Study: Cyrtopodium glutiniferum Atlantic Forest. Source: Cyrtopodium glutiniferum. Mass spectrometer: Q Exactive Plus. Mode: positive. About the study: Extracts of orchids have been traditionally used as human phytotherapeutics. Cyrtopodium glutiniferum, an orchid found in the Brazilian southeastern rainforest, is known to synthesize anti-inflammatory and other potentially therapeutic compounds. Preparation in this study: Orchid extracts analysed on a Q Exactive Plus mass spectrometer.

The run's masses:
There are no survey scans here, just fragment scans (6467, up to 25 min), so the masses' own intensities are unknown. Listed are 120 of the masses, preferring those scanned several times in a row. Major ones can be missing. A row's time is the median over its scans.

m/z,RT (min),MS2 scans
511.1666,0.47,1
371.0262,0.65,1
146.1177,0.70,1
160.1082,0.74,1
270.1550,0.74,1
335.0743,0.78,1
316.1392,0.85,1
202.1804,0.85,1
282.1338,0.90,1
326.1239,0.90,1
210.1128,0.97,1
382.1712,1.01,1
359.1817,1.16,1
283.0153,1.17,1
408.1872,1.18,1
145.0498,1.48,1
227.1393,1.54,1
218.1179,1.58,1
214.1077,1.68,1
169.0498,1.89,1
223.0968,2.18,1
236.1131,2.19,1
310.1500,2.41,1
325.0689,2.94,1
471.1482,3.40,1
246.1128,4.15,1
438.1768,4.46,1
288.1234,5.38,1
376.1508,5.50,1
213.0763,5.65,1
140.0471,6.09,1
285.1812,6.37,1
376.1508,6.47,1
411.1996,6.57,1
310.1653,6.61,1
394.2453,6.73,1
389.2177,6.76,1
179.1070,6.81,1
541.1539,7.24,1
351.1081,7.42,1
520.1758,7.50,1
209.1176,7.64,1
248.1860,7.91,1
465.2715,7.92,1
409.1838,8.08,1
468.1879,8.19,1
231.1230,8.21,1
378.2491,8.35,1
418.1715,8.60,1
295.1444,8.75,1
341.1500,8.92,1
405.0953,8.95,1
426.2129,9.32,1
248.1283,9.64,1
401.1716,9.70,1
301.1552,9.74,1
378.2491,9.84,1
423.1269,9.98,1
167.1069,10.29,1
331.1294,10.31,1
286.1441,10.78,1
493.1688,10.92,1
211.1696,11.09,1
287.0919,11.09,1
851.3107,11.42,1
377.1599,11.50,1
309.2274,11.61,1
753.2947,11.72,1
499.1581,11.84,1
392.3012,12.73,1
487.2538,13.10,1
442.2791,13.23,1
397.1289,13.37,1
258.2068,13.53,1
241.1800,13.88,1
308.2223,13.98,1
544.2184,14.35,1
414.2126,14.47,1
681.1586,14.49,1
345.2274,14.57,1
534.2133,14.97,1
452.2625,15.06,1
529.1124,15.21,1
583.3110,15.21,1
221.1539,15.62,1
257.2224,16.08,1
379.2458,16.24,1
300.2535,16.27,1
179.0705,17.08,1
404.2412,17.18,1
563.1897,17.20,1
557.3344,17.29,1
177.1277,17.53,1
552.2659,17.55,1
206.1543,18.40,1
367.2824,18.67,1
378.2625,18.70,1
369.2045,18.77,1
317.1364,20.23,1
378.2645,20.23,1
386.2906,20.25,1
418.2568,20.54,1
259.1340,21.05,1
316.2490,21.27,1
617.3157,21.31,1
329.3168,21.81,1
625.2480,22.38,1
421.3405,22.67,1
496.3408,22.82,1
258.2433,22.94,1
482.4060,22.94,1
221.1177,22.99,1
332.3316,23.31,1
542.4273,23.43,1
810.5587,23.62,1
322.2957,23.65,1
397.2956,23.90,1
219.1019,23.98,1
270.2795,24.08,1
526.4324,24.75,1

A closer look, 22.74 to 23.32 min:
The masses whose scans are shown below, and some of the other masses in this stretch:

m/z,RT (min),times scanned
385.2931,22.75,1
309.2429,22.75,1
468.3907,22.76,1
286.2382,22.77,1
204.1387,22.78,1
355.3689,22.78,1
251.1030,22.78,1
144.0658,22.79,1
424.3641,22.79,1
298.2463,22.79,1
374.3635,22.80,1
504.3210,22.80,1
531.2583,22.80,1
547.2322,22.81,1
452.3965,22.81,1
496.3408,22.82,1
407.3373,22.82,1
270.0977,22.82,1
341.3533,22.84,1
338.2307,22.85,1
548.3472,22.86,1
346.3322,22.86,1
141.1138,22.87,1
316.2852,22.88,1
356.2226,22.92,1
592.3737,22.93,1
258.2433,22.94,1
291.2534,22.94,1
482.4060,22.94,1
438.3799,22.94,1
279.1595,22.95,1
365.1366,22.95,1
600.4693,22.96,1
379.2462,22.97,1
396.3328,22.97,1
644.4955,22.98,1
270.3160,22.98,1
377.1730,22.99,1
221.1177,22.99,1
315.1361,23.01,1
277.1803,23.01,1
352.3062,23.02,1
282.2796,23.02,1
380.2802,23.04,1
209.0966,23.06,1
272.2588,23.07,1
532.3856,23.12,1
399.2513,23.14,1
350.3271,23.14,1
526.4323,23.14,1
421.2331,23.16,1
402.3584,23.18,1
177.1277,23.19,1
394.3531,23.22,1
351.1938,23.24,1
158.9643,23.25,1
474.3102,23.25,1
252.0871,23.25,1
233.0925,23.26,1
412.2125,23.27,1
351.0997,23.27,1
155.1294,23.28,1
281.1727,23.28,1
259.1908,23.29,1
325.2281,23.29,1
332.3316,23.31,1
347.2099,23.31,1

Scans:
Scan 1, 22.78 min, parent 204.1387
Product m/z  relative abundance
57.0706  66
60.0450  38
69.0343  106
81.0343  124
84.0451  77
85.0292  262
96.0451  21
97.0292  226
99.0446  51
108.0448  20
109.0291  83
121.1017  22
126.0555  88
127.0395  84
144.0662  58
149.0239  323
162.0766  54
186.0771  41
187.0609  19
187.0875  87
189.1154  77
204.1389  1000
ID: Low-mass fragments fit 121.1017 C9H13+, 108.0448 C6H6NO+, 96.0451 C5H6NO+, 84.0451 C4H6NO+, 81.0343 C5H5O+, 69.0343 C4H5O+, 60.0450 C2H6NO+, 57.0706 C4H9+. Often a marker: 84.0451 (glutamate or glutamine fragment); isomers are possible.

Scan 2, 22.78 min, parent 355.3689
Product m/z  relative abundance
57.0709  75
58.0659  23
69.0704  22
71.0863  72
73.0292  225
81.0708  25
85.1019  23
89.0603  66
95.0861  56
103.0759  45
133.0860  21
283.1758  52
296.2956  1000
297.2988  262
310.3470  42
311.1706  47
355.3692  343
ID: [M]+ of C22H47N2O; a weak lead is 3-(hexadecanoylamino)propyl-trimethylazanium, CCCCCCCCCCCCCCCC(=O)NCCC[N+](C)(C)C or something close to it.
Fragment ions: m/z 355.3692 C22H47N2O+ (precursor); m/z 296.2956 C19H38NO+ (C3H9N lost); m/z 95.0861 C7H11+; m/z 71.0863 C5H11+; m/z 57.0709 C4H9+

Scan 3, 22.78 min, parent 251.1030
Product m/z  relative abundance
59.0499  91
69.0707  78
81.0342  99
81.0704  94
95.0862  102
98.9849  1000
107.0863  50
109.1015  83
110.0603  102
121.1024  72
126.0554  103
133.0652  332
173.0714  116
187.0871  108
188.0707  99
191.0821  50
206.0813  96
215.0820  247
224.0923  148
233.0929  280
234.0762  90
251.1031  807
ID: Best ion formula, uncertain: C12H15N2O4+.
Fragment ions: m/z 251.1031 C12H15N2O4+ (precursor); m/z 233.0929 C12H13N2O3+ (H2O lost); m/z 224.0923 C11H14NO4+ (HCN lost); m/z 215.0820 C12H11N2O2+ (2 H2O lost); m/z 206.0813 C11H12NO3+ (CH3NO lost); m/z 191.0821 C10H11N2O2+ (C2H4O2 lost); m/z 188.0707 C11H10NO2+ (CH5NO2 lost); m/z 187.0871 C11H11N2O+ (CH2O2 + H2O lost); m/z 173.0714 C10H9N2O+ (C2H6O3 lost); m/z 133.0652 C9H9O+; m/z 126.0554 C6H8NO2+; m/z 121.1024 C9H13+; m/z 110.0603 C6H8NO+; m/z 109.1015 C8H13+; m/z 107.0863 C8H11+; m/z 95.0862 C7H11+; m/z 81.0704 C6H9+; m/z 81.0342 C5H5O+; m/z 69.0707 C5H9+; m/z 59.0499 C3H7O+
Chance of each structure for C12H14N2O4 [M+H]+: 2-(furan-2-yl)-5-(2S,3S,4-trihydroxybutyl)pyrazine, OCC(O)C(O)Cc1cnc(-c2ccco2)cn1 0.10; 2-(furan-2-yl)-6-(2S,3S,4-trihydroxybutyl)pyrazine, OCC(O)C(O)Cc1cncc(-c2ccco2)n1 0.10; none of these 0.80

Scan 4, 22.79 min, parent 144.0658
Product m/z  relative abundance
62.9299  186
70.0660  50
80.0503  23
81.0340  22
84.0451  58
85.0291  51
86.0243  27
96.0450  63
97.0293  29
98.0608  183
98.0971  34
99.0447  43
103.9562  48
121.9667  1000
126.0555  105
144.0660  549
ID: The ion is C6H10NO3+. This scan alone may not settle the call. Some main peaks are unassigned, so the spectrum may be mixed.

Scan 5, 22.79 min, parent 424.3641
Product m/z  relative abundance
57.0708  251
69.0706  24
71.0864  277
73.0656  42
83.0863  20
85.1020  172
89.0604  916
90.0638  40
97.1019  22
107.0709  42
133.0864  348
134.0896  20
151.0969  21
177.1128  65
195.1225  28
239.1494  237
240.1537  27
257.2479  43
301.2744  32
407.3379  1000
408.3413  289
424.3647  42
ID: [M+NH4]+ of C22H46O6; probably Laureth-5, CCCCCCCCCCCCOCCOCCOCCOCCOCCO or a near isomer. Class: Organooxygen compounds.
Fragment ions: m/z 424.3647 C22H50NO6+ (precursor); m/z 407.3379 C22H47O6+ (NH3 lost); m/z 239.1494 C10H23O6+; m/z 107.0709 C4H11O3+; m/z 85.1020 C6H13+; m/z 73.0656 C4H9O+; m/z 71.0864 C5H11+; m/z 57.0708 C4H9+

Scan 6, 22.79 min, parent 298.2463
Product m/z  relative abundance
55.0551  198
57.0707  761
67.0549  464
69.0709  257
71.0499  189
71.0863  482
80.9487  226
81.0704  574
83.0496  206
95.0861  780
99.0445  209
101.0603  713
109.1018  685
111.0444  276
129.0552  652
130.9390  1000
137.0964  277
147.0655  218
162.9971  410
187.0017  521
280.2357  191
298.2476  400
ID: Best ion formula, uncertain: C12H28N9+. This ion alone may not settle the call.

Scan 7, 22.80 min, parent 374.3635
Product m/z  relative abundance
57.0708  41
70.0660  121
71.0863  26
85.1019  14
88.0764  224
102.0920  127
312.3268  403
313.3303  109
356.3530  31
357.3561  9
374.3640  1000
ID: [M+H]+ of C22H47NO3; a weak lead is 2-[hexadecyl-[2-(2-hydroxyethoxy)ethyl]amino]ethanol, CCCCCCCCCCCCCCCCN(CCO)CCOCCO or something close to it.
Fragment ions: m/z 374.3640 C22H48NO3+ (precursor); m/z 312.3268 C20H42NO+ (C2H6O2 lost); m/z 102.0920 C5H12NO+; m/z 88.0764 C4H10NO+; m/z 71.0863 C5H11+; m/z 70.0660 C4H8N+; m/z 57.0708 C4H9+

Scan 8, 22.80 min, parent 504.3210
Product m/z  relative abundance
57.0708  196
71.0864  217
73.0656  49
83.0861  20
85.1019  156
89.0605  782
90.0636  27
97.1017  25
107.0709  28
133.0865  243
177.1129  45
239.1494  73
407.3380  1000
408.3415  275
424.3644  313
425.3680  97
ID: [M+NH4]+ of C22H46O9S; probably C12-alkyl-5-ethoxy-sulfate, CCCCCCCCCCCCOCCOCCOCCOCCOCCOS(=O)(=O)O or a near isomer. Class: Organic sulfuric acids and derivatives.
Fragment ions: m/z 407.3380 C22H47O6+ (H3NO3S lost); m/z 239.1494 C10H23O6+; m/z 177.1129 C8H17O4+; m/z 133.0865 C6H13O3+; m/z 89.0605 C4H9O2+; m/z 85.1019 C6H13+; m/z 73.0656 C4H9O+; m/z 71.0864 C5H11+; m/z 57.0708 C4H9+

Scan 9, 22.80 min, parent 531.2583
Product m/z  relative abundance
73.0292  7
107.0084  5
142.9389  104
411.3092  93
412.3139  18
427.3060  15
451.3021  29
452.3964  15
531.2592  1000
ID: Comes out with scan 8, and together they fit one molecule, C22H46O9S, as [M+NH4]+ there and [M+2Na-H]+ here. Going by this scan only: Losses from the precursor: SO3 to 451.3021. Low-mass fragments fit 73.0292 C3H5O2+.

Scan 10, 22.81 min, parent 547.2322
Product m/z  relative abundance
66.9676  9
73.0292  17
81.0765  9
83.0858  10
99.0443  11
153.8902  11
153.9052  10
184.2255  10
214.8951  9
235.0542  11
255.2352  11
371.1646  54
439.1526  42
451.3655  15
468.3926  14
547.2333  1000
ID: Low-mass fragments fit 99.0443 C5H7O2+, 83.0858 C6H11+, 73.0292 C3H5O2+.

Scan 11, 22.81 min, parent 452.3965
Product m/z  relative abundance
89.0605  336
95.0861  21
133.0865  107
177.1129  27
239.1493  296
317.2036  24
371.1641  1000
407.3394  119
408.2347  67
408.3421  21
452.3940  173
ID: The ion is C24H54NO6+.

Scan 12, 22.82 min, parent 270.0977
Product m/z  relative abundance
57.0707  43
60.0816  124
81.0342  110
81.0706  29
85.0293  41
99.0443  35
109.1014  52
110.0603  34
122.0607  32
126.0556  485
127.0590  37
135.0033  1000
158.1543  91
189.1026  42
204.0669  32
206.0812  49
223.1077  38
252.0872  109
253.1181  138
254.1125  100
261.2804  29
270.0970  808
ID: Best ion formula, uncertain: C12H16NO6+. This spectrum alone may not be enough to confirm it.

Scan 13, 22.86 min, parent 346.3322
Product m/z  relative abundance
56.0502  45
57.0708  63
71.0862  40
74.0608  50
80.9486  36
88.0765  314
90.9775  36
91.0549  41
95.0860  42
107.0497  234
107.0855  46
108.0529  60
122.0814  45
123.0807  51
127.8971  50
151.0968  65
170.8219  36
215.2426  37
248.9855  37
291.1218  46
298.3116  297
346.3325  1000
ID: The ion is C20H44NO3+.
Fragment ions: m/z 346.3325 C20H44NO3+ (precursor); m/z 298.3116 C19H40NO+ (CH4O2 lost); m/z 123.0807 C8H11O+; m/z 122.0814 C4H12NO3+; m/z 107.0855 C8H11+; m/z 95.0860 C7H11+; m/z 91.0549 C7H7+; m/z 88.0765 C4H10NO+; m/z 74.0608 C3H8NO+; m/z 71.0862 C5H11+; m/z 57.0708 C4H9+; m/z 56.0502 C3H6N+

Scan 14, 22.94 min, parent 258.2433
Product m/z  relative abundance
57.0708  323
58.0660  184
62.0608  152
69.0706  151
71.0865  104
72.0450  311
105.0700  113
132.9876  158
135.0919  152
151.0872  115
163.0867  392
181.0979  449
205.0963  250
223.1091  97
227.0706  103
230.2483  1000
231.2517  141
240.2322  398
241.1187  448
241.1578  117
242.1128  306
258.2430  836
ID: The ion is C15H32NO2+.

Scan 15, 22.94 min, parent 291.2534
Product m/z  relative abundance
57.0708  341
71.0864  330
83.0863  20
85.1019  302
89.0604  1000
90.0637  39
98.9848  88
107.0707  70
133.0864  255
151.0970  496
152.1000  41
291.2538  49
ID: [M+H]+ of C16H34O4; a weak lead is 2-[2-(2-decoxyethoxy)ethoxy]ethanol, CCCCCCCCCCOCCOCCOCCO or something close to it. Class: Organooxygen compounds.
Fragment ions: m/z 291.2538 C16H35O4+ (precursor); m/z 151.0970 C6H15O4+; m/z 107.0707 C4H11O3+; m/z 85.1019 C6H13+; m/z 71.0864 C5H11+; m/z 57.0708 C4H9+

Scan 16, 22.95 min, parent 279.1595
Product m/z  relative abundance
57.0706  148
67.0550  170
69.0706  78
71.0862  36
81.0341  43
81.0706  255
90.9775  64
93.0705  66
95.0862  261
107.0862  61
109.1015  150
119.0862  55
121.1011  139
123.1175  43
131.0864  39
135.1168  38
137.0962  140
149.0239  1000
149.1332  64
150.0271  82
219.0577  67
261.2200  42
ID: Likely formula C16H22O4 ([M+H]+, ion C16H23O4+). Class: Benzene and substituted derivatives.
Fragment ions: m/z 149.1332 C11H17+; m/z 149.0239 C8H5O3+; m/z 137.0962 C9H13O+; m/z 123.1175 C9H15+; m/z 121.1011 C9H13+; m/z 119.0862 C9H11+; m/z 109.1015 C8H13+; m/z 107.0862 C8H11+; m/z 95.0862 C7H11+; m/z 93.0705 C7H9+; m/z 81.0706 C6H9+; m/z 81.0341 C5H5O+; m/z 69.0706 C5H9+; m/z 67.0550 C5H7+; m/z 57.0706 C4H9+

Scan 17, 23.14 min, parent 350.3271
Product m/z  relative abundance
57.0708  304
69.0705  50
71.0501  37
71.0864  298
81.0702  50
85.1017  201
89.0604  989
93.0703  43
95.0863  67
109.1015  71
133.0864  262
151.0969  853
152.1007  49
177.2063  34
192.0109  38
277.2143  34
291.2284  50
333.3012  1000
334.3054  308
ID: [M+NH4]+ of C19H40O4; a weak lead is 2-[2-(2-tridecoxyethoxy)ethoxy]ethanol, CCCCCCCCCCCCCOCCOCCOCCO or something close to it.
Fragment ions: m/z 333.3012 C19H41O4+ (NH3 lost); m/z 151.0969 C6H15O4+; m/z 109.1015 C8H13+; m/z 95.0863 C7H11+; m/z 93.0703 C7H9+; m/z 85.1017 C6H13+; m/z 81.0702 C6H9+; m/z 71.0864 C5H11+; m/z 69.0705 C5H9+; m/z 57.0708 C4H9+
Chance of each structure for C19H40O4 [M+NH4]+: 2-[2-(2-tridecoxyethoxy)ethoxy]ethanol, CCCCCCCCCCCCCOCCOCCOCCO 0.18; 2-[2-[2-(11-methyldodecoxy)ethoxy]ethoxy]ethanol, CC(C)CCCCCCCCCCOCCOCCOCCO 0.05; none of these 0.77

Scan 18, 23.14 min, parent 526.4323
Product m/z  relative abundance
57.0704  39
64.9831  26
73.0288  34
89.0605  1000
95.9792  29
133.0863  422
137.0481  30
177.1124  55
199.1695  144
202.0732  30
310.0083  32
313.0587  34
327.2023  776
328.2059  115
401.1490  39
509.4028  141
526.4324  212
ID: Likely formula C27H56O8 ([M+NH4]+, ion C27H60NO8+). Class: Organooxygen compounds.
Fragment ions: m/z 526.4324 C27H60NO8+ (precursor); m/z 327.2023 C14H31O8+; m/z 199.1695 C12H23O2+
Chance of each structure for C27H56O8 [M+NH4]+: CCCCCCCCCCCCCOCCOCCOCCOCCOCCOCCOCCO 0.11; CCCCCCCCCCCC(C)OCCOCCOCCOCCOCCOCCOCCO (in silico) 0.06; none of these 0.83

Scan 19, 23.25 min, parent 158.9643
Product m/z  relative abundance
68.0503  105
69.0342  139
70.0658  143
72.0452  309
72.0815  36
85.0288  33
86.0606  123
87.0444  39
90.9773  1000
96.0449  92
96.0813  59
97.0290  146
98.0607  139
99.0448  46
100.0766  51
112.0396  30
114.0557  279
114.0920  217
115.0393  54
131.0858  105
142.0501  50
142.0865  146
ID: Unknown.

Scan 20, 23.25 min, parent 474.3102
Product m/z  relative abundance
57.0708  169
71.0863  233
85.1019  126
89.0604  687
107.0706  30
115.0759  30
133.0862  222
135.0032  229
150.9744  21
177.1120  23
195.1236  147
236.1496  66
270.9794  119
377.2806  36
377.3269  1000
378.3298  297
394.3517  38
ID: [M+NH4]+ of C21H44O8S; a weak lead is CCCCCCCCCCCCCOCCOCCOCCOCCOS(=O)(=O)O or something close to it. Class: Organic sulfuric acids and derivatives.
Fragment ions: m/z 377.3269 C21H45O5+ (H3NO3S lost); m/z 236.1496 C10H22NO5+; m/z 195.1236 C8H19O5+; m/z 133.0862 C6H13O3+; m/z 89.0604 C4H9O2+; m/z 85.1019 C6H13+; m/z 71.0863 C5H11+; m/z 57.0708 C4H9+

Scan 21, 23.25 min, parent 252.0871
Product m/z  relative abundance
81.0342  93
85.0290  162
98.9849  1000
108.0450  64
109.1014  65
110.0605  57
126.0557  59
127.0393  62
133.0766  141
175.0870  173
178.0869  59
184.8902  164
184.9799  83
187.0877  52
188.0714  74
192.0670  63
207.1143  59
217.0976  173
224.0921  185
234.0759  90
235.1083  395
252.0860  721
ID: Losses from the precursor: CO to 224.0921. Low-mass fragments fit 133.0766 C8H9N2+, 127.0393 C6H7O3+, 126.0557 C6H8NO2+, 110.0605 C6H8NO+, 109.1014 C8H13+, 108.0450 C6H6NO+, 85.0290 C4H5O2+, 81.0342 C5H5O+.

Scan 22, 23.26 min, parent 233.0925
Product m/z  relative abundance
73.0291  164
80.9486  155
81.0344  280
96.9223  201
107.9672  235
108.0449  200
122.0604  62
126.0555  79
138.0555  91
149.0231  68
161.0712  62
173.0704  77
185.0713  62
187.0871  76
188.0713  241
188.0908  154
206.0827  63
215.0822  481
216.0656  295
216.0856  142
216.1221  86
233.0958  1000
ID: Losses from the precursor: NH3 to 216.0656, H2O to 215.0822, CH3NO to 188.0713, CH2O2 to 187.0871. Candidate ion formulas, none certain: C12H13N2O3+, score 0.95. If right, neutral C12H12N2O3, [M+H]+. Assuming C12H13N2O3+: peaks explained: 216.0656 C12H10NO3+, 215.0822 C12H11N2O2+, 206.0827 C11H12NO3+, 188.0713 C11H10NO2+, 187.0871 C11H11N2O+, 185.0713 C11H9N2O+, 161.0712 C9H9N2O+, 149.0231 C8H5O3+, 138.0555 C7H8NO2+, 126.0555 C6H8NO2+, 122.0604 C7H8NO+, 108.0449 C6H6NO+, 81.0344 C5H5O+, 73.0291 C3H5O2+.

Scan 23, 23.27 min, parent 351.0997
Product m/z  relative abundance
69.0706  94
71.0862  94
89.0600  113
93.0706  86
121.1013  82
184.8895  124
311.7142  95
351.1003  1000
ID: Likely formula C19H20O4 ([M+K]+, ion C19H20KO4+). This ion alone may not settle the call.
Fragment ions: m/z 351.1003 C19H20KO4+ (precursor); m/z 121.1013 C9H13+; m/z 93.0706 C7H9+; m/z 71.0862 C5H11+; m/z 69.0706 C5H9+

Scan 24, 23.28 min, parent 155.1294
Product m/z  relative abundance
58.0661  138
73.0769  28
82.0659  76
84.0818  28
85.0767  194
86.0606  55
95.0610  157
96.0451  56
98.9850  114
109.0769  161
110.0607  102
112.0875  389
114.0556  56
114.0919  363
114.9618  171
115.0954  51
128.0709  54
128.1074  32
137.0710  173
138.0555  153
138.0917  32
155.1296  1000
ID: Likely formula C7H14N4 ([M+H]+, ion C7H15N4+).

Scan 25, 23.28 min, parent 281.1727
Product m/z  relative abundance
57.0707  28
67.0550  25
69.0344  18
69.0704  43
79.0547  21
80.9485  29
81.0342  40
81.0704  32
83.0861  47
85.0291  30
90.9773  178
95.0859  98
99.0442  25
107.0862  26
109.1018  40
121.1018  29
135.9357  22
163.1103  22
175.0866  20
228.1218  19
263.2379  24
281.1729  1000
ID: Likely formula C14H26O4 ([M+Na]+, ion C14H26NaO4+). This ion alone may not settle the call.
Fragment ions: m/z 281.1729 C14H26NaO4+ (precursor); m/z 163.1103 C9H16NaO+; m/z 121.1018 C9H13+; m/z 109.1018 C8H13+; m/z 107.0862 C8H11+; m/z 99.0442 C5H7O2+; m/z 95.0859 C7H11+; m/z 85.0291 C4H5O2+; m/z 83.0861 C6H11+; m/z 81.0704 C6H9+; m/z 81.0342 C5H5O+; m/z 79.0547 C6H7+; m/z 69.0704 C5H9+; m/z 69.0344 C4H5O+; m/z 67.0550 C5H7+; m/z 57.0707 C4H9+

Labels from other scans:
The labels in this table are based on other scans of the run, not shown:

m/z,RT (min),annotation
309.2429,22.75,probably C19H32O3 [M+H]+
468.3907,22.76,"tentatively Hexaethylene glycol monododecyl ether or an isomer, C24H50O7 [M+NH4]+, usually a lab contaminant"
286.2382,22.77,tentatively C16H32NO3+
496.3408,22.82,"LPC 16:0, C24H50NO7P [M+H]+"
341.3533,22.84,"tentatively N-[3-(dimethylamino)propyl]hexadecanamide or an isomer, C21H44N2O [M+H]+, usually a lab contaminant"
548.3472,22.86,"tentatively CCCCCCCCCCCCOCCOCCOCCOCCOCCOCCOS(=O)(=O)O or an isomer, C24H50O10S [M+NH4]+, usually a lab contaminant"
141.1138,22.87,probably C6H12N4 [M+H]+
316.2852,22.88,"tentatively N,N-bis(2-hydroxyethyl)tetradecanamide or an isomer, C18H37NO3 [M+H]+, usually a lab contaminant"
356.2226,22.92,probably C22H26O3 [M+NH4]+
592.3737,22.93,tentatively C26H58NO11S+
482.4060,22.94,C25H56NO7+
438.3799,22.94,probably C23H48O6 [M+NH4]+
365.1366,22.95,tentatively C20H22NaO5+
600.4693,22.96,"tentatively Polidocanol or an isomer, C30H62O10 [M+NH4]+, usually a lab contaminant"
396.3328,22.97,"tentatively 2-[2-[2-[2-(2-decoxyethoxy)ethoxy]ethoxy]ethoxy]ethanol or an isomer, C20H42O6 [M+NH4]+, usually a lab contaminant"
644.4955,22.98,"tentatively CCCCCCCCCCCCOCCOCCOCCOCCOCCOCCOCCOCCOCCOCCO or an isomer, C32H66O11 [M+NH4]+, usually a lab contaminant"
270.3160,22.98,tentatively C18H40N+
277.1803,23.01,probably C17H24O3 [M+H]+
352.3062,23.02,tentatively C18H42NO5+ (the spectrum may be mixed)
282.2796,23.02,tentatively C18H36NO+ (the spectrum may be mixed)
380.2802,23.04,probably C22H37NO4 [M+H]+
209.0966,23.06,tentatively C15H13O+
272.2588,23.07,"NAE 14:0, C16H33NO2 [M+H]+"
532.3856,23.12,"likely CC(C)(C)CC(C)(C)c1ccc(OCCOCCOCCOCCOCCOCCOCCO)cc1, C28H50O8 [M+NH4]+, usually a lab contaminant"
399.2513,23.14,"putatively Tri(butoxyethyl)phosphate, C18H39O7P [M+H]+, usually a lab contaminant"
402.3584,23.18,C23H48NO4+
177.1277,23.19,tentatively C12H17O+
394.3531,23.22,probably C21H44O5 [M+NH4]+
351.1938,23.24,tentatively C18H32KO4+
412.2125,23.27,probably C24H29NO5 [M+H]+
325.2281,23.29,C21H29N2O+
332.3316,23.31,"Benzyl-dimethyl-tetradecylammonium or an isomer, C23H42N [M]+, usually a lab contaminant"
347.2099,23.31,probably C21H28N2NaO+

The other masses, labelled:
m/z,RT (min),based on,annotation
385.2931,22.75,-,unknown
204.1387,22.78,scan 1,unknown
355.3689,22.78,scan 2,"tentatively 3-(hexadecanoylamino)propyl-trimethylazanium or an isomer, C22H47N2O [M]+, usually a lab contaminant"
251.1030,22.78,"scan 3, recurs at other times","tentatively C12H15N2O4+ (perhaps background, or a peak's tail)"
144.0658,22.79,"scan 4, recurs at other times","probably C6H10NO3+ (the spectrum may be mixed) (perhaps background, or a peak's tail)"
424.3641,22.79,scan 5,"likely Laureth-5 or an isomer, C22H46O6 [M+NH4]+, usually a lab contaminant"
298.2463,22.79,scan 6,tentatively C12H28N9+
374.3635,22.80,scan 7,"tentatively 2-[hexadecyl-[2-(2-hydroxyethoxy)ethyl]amino]ethanol or an isomer, C22H47NO3 [M+H]+, usually a lab contaminant"
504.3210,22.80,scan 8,"likely C12-alkyl-5-ethoxy-sulfate or an isomer, C22H46O9S [M+NH4]+, usually a lab contaminant"
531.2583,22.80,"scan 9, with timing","probably [M+2Na-H]+ of the molecule that gives 504.3210 (likely C12-alkyl-5-ethoxy-sulfate or an isomer), usually a lab contaminant"
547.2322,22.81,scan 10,unknown
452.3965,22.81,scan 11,probably C24H54NO6+
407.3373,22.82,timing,"probably [M+H]+ of the molecule that gives 424.3641 (likely Laureth-5 or an isomer), usually a lab contaminant"
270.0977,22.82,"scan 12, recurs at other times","tentatively C12H16NO6+ (perhaps background, or a peak's tail)"
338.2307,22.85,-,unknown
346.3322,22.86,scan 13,C20H44NO3+
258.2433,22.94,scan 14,probably C15H32NO2+
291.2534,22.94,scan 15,"tentatively 2-[2-(2-decoxyethoxy)ethoxy]ethanol or an isomer, C16H34O4 [M+H]+, usually a lab contaminant"
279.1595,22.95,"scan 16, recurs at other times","probably C16H22O4 [M+H]+ (perhaps background, or a peak's tail)"
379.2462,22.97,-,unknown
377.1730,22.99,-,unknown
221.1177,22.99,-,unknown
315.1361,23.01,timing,probably [M+K]+ of the molecule that gives 277.1803 (C17H24O3)
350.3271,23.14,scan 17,"tentatively 2-[2-(2-tridecoxyethoxy)ethoxy]ethanol or an isomer, C19H40O4 [M+NH4]+, usually a lab contaminant"
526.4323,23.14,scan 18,probably C27H56O8 [M+NH4]+
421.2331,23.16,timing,"probably [M+Na]+ of the molecule that gives 399.2513 (putatively Tri(butoxyethyl)phosphate), usually a lab contaminant"
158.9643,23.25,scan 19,unknown
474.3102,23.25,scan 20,"tentatively CCCCCCCCCCCCCOCCOCCOCCOCCOS(=O)(=O)O or an isomer, C21H44O8S [M+NH4]+, usually a lab contaminant"
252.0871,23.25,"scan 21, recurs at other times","unknown (perhaps background, or a peak's tail)"
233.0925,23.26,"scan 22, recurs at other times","unknown (perhaps background, or a peak's tail)"
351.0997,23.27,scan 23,probably C19H20O4 [M+K]+
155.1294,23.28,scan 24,probably C7H14N4 [M+H]+
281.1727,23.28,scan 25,probably C14H26O4 [M+Na]+
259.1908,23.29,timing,probably [M+H]+ of the molecule that gives 281.1727 (C14H26O4)

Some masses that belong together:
- At 22.79 min, 2 masses probably come from one molecule, likely Laureth-5 or an isomer (C22H46O6), usually a lab contaminant: 424.3641 [M+NH4]+ and 407.3373 [M+H]+.
- At 22.80 min, 2 masses probably come from one molecule, likely C12-alkyl-5-ethoxy-sulfate or an isomer (C22H46O9S), usually a lab contaminant: 504.3210 [M+NH4]+ and 531.2583 [M+2Na-H]+.
- At 23.01 min, 2 masses probably come from one molecule, C17H24O3: 277.1803 [M+H]+ and 315.1361 [M+K]+.
- At 23.14 min, 2 masses probably come from one molecule, putatively Tri(butoxyethyl)phosphate (C18H39O7P), usually a lab contaminant: 399.2513 [M+H]+ and 421.2331 [M+Na]+.
- At 23.28 min, 2 masses probably come from one molecule, C14H26O4: 281.1727 [M+Na]+ and 259.1908 [M+H]+.